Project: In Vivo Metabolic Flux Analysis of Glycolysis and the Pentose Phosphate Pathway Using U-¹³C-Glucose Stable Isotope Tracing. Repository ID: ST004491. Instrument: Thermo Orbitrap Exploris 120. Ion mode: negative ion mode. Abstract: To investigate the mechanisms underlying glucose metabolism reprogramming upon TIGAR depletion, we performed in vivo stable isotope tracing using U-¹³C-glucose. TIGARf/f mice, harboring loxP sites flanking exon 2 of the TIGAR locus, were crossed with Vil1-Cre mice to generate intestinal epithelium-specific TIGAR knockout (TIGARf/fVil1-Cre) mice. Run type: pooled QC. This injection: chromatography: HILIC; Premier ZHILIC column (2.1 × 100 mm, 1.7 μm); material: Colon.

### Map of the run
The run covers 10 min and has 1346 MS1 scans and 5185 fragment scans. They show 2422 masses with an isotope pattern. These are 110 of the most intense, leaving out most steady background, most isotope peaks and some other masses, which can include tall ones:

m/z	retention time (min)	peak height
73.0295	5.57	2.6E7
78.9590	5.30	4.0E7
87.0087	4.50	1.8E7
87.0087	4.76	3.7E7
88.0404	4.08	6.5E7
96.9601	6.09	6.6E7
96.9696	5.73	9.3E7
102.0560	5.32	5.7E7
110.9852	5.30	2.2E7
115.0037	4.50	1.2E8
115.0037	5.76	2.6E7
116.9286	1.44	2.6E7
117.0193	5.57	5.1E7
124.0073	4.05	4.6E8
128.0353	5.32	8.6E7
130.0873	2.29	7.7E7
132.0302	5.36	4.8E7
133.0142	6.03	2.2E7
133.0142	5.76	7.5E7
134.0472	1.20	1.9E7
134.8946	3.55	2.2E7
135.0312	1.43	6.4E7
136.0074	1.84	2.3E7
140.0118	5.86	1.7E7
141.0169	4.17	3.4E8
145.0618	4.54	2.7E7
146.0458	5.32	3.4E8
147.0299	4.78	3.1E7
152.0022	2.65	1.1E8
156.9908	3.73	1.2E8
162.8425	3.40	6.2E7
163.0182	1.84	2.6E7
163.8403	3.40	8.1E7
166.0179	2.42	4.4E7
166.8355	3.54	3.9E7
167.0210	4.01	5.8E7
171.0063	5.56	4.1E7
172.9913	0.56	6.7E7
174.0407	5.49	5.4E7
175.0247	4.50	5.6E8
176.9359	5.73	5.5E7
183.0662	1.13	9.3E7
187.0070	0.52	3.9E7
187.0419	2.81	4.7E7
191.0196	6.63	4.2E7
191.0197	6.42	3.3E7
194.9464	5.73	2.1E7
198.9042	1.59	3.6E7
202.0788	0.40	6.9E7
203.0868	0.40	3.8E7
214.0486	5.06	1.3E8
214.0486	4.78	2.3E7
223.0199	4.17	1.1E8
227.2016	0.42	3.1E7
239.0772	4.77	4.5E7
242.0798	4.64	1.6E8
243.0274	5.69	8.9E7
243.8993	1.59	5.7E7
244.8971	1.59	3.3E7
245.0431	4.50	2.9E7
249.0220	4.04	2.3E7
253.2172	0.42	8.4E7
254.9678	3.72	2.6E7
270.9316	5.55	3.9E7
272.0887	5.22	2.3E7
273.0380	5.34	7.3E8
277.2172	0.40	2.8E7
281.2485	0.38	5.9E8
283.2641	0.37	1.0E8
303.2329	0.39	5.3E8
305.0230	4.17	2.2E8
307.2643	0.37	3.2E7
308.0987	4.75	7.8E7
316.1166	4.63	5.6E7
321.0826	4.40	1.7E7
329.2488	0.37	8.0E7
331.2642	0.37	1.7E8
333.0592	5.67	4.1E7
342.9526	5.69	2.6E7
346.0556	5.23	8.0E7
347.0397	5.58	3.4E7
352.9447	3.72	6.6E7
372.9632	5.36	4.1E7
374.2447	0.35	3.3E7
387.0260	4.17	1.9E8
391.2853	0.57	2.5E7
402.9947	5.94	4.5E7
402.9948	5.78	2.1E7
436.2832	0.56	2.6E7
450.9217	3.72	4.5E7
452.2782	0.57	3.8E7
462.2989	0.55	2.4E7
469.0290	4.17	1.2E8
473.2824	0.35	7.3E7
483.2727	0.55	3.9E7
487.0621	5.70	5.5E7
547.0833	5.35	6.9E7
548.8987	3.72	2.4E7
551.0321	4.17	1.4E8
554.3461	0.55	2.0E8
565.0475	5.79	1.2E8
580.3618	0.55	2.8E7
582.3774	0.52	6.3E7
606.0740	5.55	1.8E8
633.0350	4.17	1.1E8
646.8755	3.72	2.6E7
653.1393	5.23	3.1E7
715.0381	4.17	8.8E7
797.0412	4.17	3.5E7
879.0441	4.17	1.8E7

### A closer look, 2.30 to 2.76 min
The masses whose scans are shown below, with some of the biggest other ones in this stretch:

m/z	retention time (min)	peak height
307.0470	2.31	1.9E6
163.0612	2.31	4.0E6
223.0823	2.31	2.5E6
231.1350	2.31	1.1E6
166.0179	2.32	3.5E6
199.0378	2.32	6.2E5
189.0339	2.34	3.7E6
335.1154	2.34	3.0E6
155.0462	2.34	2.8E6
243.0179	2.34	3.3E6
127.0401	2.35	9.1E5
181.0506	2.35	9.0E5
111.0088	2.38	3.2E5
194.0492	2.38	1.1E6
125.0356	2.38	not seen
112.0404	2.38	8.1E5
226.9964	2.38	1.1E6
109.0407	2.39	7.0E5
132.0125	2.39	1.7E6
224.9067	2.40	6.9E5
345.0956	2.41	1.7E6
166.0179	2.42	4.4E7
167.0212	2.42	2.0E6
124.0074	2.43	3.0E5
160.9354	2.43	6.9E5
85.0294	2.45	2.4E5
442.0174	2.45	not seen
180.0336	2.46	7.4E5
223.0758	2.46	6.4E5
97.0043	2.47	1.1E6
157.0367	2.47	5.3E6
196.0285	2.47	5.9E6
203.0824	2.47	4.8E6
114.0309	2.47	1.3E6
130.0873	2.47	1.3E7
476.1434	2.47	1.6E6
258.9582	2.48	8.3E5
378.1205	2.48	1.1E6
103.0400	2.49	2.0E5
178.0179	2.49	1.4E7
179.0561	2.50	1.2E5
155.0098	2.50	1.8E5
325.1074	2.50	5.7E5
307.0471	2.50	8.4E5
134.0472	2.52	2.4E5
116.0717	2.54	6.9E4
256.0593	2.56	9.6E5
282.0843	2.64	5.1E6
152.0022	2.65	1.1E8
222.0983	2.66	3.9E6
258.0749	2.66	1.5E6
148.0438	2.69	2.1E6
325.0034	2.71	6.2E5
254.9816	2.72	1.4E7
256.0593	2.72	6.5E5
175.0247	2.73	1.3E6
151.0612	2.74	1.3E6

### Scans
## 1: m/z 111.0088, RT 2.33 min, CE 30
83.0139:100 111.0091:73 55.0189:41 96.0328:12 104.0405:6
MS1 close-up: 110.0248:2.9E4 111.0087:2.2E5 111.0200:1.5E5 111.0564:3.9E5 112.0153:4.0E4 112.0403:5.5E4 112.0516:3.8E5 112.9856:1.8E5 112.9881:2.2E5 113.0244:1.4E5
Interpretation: Likely formula C5H4O3 ([M-H]-, ion C5H3O3-).
Candidates for C5H4O3 [M-H]-, with the chance of each: 3-hydroxy-2H-pyran-2-one, O=c1occcc1O: 34%; 3-Hydroxy-4H-pyran-4-one, O=c1ccocc1O: 5%; other: 61%
Peak assignments: 111.0091: C5H3O3- (precursor); 83.0139: C4H3O2- loss of CO; 55.0189: C3H3O- loss of C2O2

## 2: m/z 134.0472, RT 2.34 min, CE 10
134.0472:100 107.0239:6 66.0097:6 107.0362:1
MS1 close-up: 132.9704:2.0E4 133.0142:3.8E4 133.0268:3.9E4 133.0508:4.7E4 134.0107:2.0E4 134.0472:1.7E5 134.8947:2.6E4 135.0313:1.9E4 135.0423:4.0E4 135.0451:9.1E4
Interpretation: The ion is C5H4N5-.
Peak assignments: 134.0472: C5H4N5- (precursor); 107.0362: C4H3N4- loss of HCN

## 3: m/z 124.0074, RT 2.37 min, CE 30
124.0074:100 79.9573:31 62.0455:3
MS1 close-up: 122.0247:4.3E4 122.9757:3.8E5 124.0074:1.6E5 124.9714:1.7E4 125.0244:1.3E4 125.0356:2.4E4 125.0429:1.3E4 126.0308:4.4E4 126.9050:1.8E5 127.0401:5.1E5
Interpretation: Likely formula C2H7NO3S ([M-H]-, ion C2H6NO3S-). This scan alone may not settle the call.
Candidates for C2H7NO3S [M-H]-, with the chance of each: Taurine, NCCS(=O)(=O)O: 39%; N-hydroxyethanesulfonimidic acid, CCS(=O)(O)=NO: 5%; dimethylsulfamic acid, CN(C)S(=O)(=O)O: 4%; other: 52%

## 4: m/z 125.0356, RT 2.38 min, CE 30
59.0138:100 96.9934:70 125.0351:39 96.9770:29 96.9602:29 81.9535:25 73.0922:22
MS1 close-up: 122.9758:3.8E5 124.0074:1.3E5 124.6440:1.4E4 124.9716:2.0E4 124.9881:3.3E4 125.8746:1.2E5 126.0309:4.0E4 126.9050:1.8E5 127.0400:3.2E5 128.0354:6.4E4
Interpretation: Tentative composition C5H5N2O2-. This spectrum alone may not be enough to confirm it.

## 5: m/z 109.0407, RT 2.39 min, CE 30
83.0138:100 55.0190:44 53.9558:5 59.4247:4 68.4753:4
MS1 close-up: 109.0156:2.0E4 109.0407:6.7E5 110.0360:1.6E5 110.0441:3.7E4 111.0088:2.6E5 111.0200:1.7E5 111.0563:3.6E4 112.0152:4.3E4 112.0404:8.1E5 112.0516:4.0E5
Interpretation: Tentative composition C5H5N2O-. Another ion of the same compound would help confirm this. Much of the strong signal is not assigned to this ion.

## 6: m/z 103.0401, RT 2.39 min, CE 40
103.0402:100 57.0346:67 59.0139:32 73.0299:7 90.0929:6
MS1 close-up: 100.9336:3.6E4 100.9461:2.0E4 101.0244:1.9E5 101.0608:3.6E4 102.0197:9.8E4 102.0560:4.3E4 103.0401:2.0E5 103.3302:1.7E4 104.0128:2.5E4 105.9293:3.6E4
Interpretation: The ion is C4H7O3-.
Peak assignments: 103.0402: C4H7O3- (precursor); 73.0299: C3H5O2- loss of CH2O; 59.0139: C2H3O2- loss of C2H4O; 57.0346: C3H5O- loss of CH2O2

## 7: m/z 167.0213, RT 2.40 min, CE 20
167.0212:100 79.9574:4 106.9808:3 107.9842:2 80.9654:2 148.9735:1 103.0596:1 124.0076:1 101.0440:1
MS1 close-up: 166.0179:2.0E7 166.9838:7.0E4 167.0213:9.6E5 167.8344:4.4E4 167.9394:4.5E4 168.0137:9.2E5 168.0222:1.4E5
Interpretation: Likely inorganic or metal-containing ion.

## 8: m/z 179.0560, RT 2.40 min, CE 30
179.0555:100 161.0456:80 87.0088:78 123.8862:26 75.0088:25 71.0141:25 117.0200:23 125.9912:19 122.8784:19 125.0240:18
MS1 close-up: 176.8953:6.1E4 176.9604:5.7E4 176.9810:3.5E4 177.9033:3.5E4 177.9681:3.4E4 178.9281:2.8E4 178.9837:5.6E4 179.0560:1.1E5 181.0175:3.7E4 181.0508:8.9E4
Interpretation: The ion is C6H11O6-. Likely class: Organooxygen compounds.
Peak assignments: 179.0555: C6H11O6- (precursor); 161.0456: C6H9O5- loss of H2O; 125.0240: C6H5O3- loss of 3 H2O; 117.0200: C4H5O4- loss of C2H6O2; 87.0088: C3H3O3- loss of C3H8O3; 75.0088: C2H3O3-; 71.0141: C3H3O2-

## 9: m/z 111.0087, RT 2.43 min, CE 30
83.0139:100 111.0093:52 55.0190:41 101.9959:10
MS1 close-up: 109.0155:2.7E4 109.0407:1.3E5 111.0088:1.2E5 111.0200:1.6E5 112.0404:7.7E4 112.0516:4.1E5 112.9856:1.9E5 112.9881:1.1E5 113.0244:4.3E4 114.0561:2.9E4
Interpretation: Likely formula C5H4O3 ([M-H]-, ion C5H3O3-).
Candidates for C5H4O3 [M-H]-, with the chance of each: 3-hydroxy-2H-pyran-2-one, O=c1occcc1O: 34%; 3-Hydroxy-4H-pyran-4-one, O=c1ccocc1O: 6%; 3-hydroxyfuran-2-carbaldehyde, O=Cc1occc1O: 4%; other: 56%
Peak assignments: 111.0093: C5H3O3- (precursor); 83.0139: C4H3O2- loss of CO; 55.0190: C3H3O- loss of C2O2

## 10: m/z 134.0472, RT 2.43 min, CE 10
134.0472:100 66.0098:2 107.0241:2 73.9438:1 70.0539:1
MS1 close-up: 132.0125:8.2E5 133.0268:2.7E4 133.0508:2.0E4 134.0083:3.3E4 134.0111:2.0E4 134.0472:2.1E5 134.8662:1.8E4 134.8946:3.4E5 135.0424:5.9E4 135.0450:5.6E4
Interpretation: The ion is C5H4N5-.

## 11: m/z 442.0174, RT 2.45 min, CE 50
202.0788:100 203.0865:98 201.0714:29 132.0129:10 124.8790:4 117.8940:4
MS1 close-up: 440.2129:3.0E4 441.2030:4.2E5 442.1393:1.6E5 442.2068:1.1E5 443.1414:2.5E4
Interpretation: Probably not a sample metabolite as such: copper adduct ion, CuC14H19O12-.

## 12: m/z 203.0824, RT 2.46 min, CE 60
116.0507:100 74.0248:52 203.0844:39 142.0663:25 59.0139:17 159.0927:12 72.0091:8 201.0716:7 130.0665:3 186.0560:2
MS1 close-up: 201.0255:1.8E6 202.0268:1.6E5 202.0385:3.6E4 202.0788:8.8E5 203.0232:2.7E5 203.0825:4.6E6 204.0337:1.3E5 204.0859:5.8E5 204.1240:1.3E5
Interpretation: Tryptophan, C11H12N2O2, [M-H]-, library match (level 2). SMILES NC(Cc1c[nH]c2ccccc12)C(=O)O. (Indoles and derivatives).
Peak assignments: 186.0560: C11H8NO2- loss of NH3; 159.0927: C10H11N2- loss of CO2; 142.0663: C10H8N- loss of CH3NO2; 130.0665: C9H8N- loss of C2H3NO2; 116.0507: C8H6N- loss of C3H5NO2; 74.0248: C2H4NO2- glycinate; 72.0091: C2H2NO2-

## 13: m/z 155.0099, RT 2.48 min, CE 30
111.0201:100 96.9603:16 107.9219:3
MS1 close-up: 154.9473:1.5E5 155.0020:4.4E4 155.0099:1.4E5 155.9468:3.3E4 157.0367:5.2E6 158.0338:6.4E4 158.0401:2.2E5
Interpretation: Likely formula C5H4N2O4 ([M-H]-, ion C5H3N2O4-).
Candidates for C5H4N2O4 [M-H]-, with the chance of each: Orotic acid, O=C(O)c1cc(O)nc(O)n1: 36%; 2,4-dihydroxypyrimidine-5-carboxylic acid, O=C(O)c1c[nH]c(=O)[nH]c1=O: 5%; other: 59%
Peak assignments: 111.0201: C4H3N2O2- loss of CO2

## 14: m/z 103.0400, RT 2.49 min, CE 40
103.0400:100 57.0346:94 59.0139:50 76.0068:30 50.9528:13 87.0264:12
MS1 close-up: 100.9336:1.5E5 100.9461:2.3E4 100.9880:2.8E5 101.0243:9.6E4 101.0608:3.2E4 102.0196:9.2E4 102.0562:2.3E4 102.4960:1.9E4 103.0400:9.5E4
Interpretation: The ion is C4H7O3-.
Peak assignments: 103.0400: C4H7O3- (precursor); 59.0139: C2H3O2- loss of C2H4O; 57.0346: C3H5O- loss of CH2O2

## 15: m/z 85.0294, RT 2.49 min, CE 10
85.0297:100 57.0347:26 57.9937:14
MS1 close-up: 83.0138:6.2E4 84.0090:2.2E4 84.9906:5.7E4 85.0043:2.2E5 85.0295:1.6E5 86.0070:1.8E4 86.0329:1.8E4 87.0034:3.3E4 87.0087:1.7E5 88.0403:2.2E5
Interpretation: Likely formula C4H6O2 ([M-H]-, ion C4H5O2-).
Candidates for C4H6O2 [M-H]-, with the chance of each: Methacrylic acid, C=C(C)C(=O)O: 39%; Crotonic acid, CC=CC(=O)O: 15%; Cyclopropane carboxylic acid, O=C(O)C1CC1: 10%; CC(=O)C(C)=O: 3%; other: 33%
Peak assignments: 85.0297: C4H5O2- (precursor); 57.0347: C3H5O- loss of CO

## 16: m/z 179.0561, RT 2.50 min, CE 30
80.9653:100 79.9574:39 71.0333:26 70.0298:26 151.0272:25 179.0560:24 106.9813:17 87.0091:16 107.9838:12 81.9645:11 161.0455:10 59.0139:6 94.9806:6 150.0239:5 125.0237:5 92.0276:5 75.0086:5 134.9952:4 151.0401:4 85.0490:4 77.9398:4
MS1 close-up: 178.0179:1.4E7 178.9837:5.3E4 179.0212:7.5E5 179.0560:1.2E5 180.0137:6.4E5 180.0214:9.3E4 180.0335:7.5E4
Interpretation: The ion is C6H11O6-. This scan alone may not settle the call. The spectrum may be mixed.

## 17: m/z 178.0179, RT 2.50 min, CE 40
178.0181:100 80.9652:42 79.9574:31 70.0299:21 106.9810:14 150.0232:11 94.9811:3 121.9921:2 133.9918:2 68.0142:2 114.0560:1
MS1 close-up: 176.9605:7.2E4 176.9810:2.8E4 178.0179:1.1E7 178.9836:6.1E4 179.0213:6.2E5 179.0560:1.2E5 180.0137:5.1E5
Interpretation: Likely formula C5H9NO4S ([M-H]-, ion C5H8NO4S-). Likely class: Organic sulfonic acids and derivatives.
Candidates for C5H9NO4S [M-H]-, with the chance of each: O=CC=CNCCS(=O)(=O)O (in silico): 16%; 2-(prop-2-enoylamino)ethanesulfonic acid, C=CC(=O)NCCS(=O)(=O)O: 6%; C=CN(C=O)CCS(=O)(=O)O (in silico): 4%; other: 74%
Peak assignments: 178.0181: C5H8NO4S- (precursor); 150.0232: C4H8NO3S- loss of CO; 133.9918: C3H4NO3S- loss of C2H4O; 121.9921: C2H4NO3S- loss of C3H4O; 106.9810: C2H3O3S- loss of C3H5NO; 94.9811: CH3O3S- loss of C4H5NO; 80.9652: HO3S- loss of C5H7NO; 70.0299: C3H4NO-

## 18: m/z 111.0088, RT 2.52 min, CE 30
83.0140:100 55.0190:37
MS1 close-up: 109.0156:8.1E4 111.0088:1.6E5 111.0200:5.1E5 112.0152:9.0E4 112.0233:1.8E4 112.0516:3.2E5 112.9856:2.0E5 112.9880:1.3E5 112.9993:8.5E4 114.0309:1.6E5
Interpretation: Likely formula C5H4O3 ([M-H]-, ion C5H3O3-).
Candidates for C5H4O3 [M-H]-, with the chance of each: 3-hydroxy-2H-pyran-2-one, O=c1occcc1O: 13%; 2-hydroxyfuran-3-carbaldehyde, O=Cc1ccoc1O: 6%; 5-hydroxyfuran-2-carbaldehyde, O=Cc1ccc(O)o1: 6%; 3-hydroxyfuran-2-carbaldehyde, O=Cc1occc1O: 4%; 5-hydroxycyclopent-3-ene-1,2-dione, O=C1C=CC(O)C1=O (in silico): 4%; other: 67%
Peak assignments: 83.0140: C4H3O2- loss of CO; 55.0190: C3H3O- loss of C2O2

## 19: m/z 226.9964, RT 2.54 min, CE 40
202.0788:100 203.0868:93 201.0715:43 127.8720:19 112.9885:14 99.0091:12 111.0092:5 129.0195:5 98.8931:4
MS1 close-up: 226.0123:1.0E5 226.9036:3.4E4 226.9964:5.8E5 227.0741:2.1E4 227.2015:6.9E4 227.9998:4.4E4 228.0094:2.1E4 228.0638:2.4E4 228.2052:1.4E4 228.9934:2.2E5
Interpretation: Tentative composition C6H8ClO7-. Another ion of the same compound would help confirm this. Much of the strong signal is not assigned to this ion.

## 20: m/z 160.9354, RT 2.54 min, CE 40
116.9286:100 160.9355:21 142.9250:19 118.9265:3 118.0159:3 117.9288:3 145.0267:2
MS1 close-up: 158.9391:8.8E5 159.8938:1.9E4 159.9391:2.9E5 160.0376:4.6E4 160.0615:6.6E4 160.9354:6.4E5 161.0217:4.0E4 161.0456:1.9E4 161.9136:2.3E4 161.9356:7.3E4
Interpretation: Likely inorganic or metal-containing ion.

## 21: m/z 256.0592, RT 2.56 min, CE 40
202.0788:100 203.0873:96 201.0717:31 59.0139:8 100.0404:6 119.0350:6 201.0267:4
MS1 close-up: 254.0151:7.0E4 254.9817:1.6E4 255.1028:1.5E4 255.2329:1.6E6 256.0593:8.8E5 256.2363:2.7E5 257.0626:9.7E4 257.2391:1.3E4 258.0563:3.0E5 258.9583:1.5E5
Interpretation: By mass alone: 119.0350 C4H7O4-, 100.0404 C4H6NO2-, 59.0139 C2H3O2-.

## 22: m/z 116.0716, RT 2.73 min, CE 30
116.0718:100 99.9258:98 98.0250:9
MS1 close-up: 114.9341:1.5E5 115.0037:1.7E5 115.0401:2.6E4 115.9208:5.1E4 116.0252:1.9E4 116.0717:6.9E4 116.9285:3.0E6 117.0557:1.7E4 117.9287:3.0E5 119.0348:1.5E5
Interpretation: Likely formula C5H11NO2 ([M-H]-, ion C5H10NO2-). The spectrum may be mixed.

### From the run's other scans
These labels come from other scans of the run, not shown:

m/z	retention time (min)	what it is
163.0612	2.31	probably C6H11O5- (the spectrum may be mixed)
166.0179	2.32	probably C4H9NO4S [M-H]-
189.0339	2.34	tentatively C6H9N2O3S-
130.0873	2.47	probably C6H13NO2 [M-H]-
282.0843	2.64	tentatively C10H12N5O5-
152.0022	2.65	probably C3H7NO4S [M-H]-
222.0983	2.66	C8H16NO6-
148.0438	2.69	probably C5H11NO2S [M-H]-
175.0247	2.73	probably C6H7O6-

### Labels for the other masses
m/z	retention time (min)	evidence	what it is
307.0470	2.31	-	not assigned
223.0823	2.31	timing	probably [M+CH3COO]- of the molecule that gives 163.0612 (C6H12O5)
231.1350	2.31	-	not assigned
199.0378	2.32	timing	probably [M+Cl]- of the molecule that gives 163.0612 (C6H12O5)
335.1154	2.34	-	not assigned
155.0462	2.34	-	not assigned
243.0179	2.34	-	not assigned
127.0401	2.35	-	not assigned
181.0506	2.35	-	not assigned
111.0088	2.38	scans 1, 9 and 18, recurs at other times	probably C5H4O3 [M-H]- (perhaps background, or a peak's tail)
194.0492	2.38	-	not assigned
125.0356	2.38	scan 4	tentatively C5H5N2O2- (not in the survey scan, so doubtful)
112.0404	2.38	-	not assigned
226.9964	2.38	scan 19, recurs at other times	tentatively C6H8ClO7- (the spectrum may be mixed) (perhaps background, or a peak's tail)
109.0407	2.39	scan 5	tentatively C5H5N2O- (the spectrum may be mixed)
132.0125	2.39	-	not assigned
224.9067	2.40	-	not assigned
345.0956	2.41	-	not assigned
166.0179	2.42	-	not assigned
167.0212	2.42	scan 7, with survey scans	probably an isotope peak of 166.0179
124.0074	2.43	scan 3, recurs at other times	probably C2H7NO3S [M-H]- (perhaps background, or a peak's tail)
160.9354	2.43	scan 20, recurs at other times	probably an inorganic or metal-containing ion (perhaps background, or a peak's tail)
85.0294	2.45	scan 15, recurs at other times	probably C4H6O2 [M-H]- (perhaps background, or a peak's tail)
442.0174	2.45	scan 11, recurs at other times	probably a copper adduct ion (not in the survey scan, so doubtful) (perhaps background, or a peak's tail)
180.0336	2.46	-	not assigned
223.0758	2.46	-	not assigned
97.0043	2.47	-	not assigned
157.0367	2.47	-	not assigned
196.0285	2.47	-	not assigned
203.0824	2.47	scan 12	putatively Tryptophan, C11H12N2O2 [M-H]-
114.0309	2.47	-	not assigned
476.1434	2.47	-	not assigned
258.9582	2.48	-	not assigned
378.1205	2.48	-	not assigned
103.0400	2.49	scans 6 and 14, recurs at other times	C4H7O3- (perhaps background, or a peak's tail)
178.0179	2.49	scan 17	probably C5H9NO4S [M-H]-
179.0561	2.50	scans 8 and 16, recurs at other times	C6H11O6- (perhaps background, or a peak's tail)
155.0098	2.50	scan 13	probably C5H4N2O4 [M-H]-
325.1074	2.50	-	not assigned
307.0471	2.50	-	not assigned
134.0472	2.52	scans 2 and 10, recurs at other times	C5H4N5- (perhaps background, or a peak's tail)
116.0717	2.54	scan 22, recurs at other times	probably C5H11NO2 [M-H]- (the spectrum may be mixed) (perhaps background, or a peak's tail)
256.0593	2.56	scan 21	not assigned
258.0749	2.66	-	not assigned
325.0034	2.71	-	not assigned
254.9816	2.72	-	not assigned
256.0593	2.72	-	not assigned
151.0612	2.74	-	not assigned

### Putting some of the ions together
- At 2.31 min, 3 masses probably come from one molecule, C6H12O5: 163.0612 [M-H]-, 223.0823 [M+CH3COO]- and 199.0378 [M+Cl]-.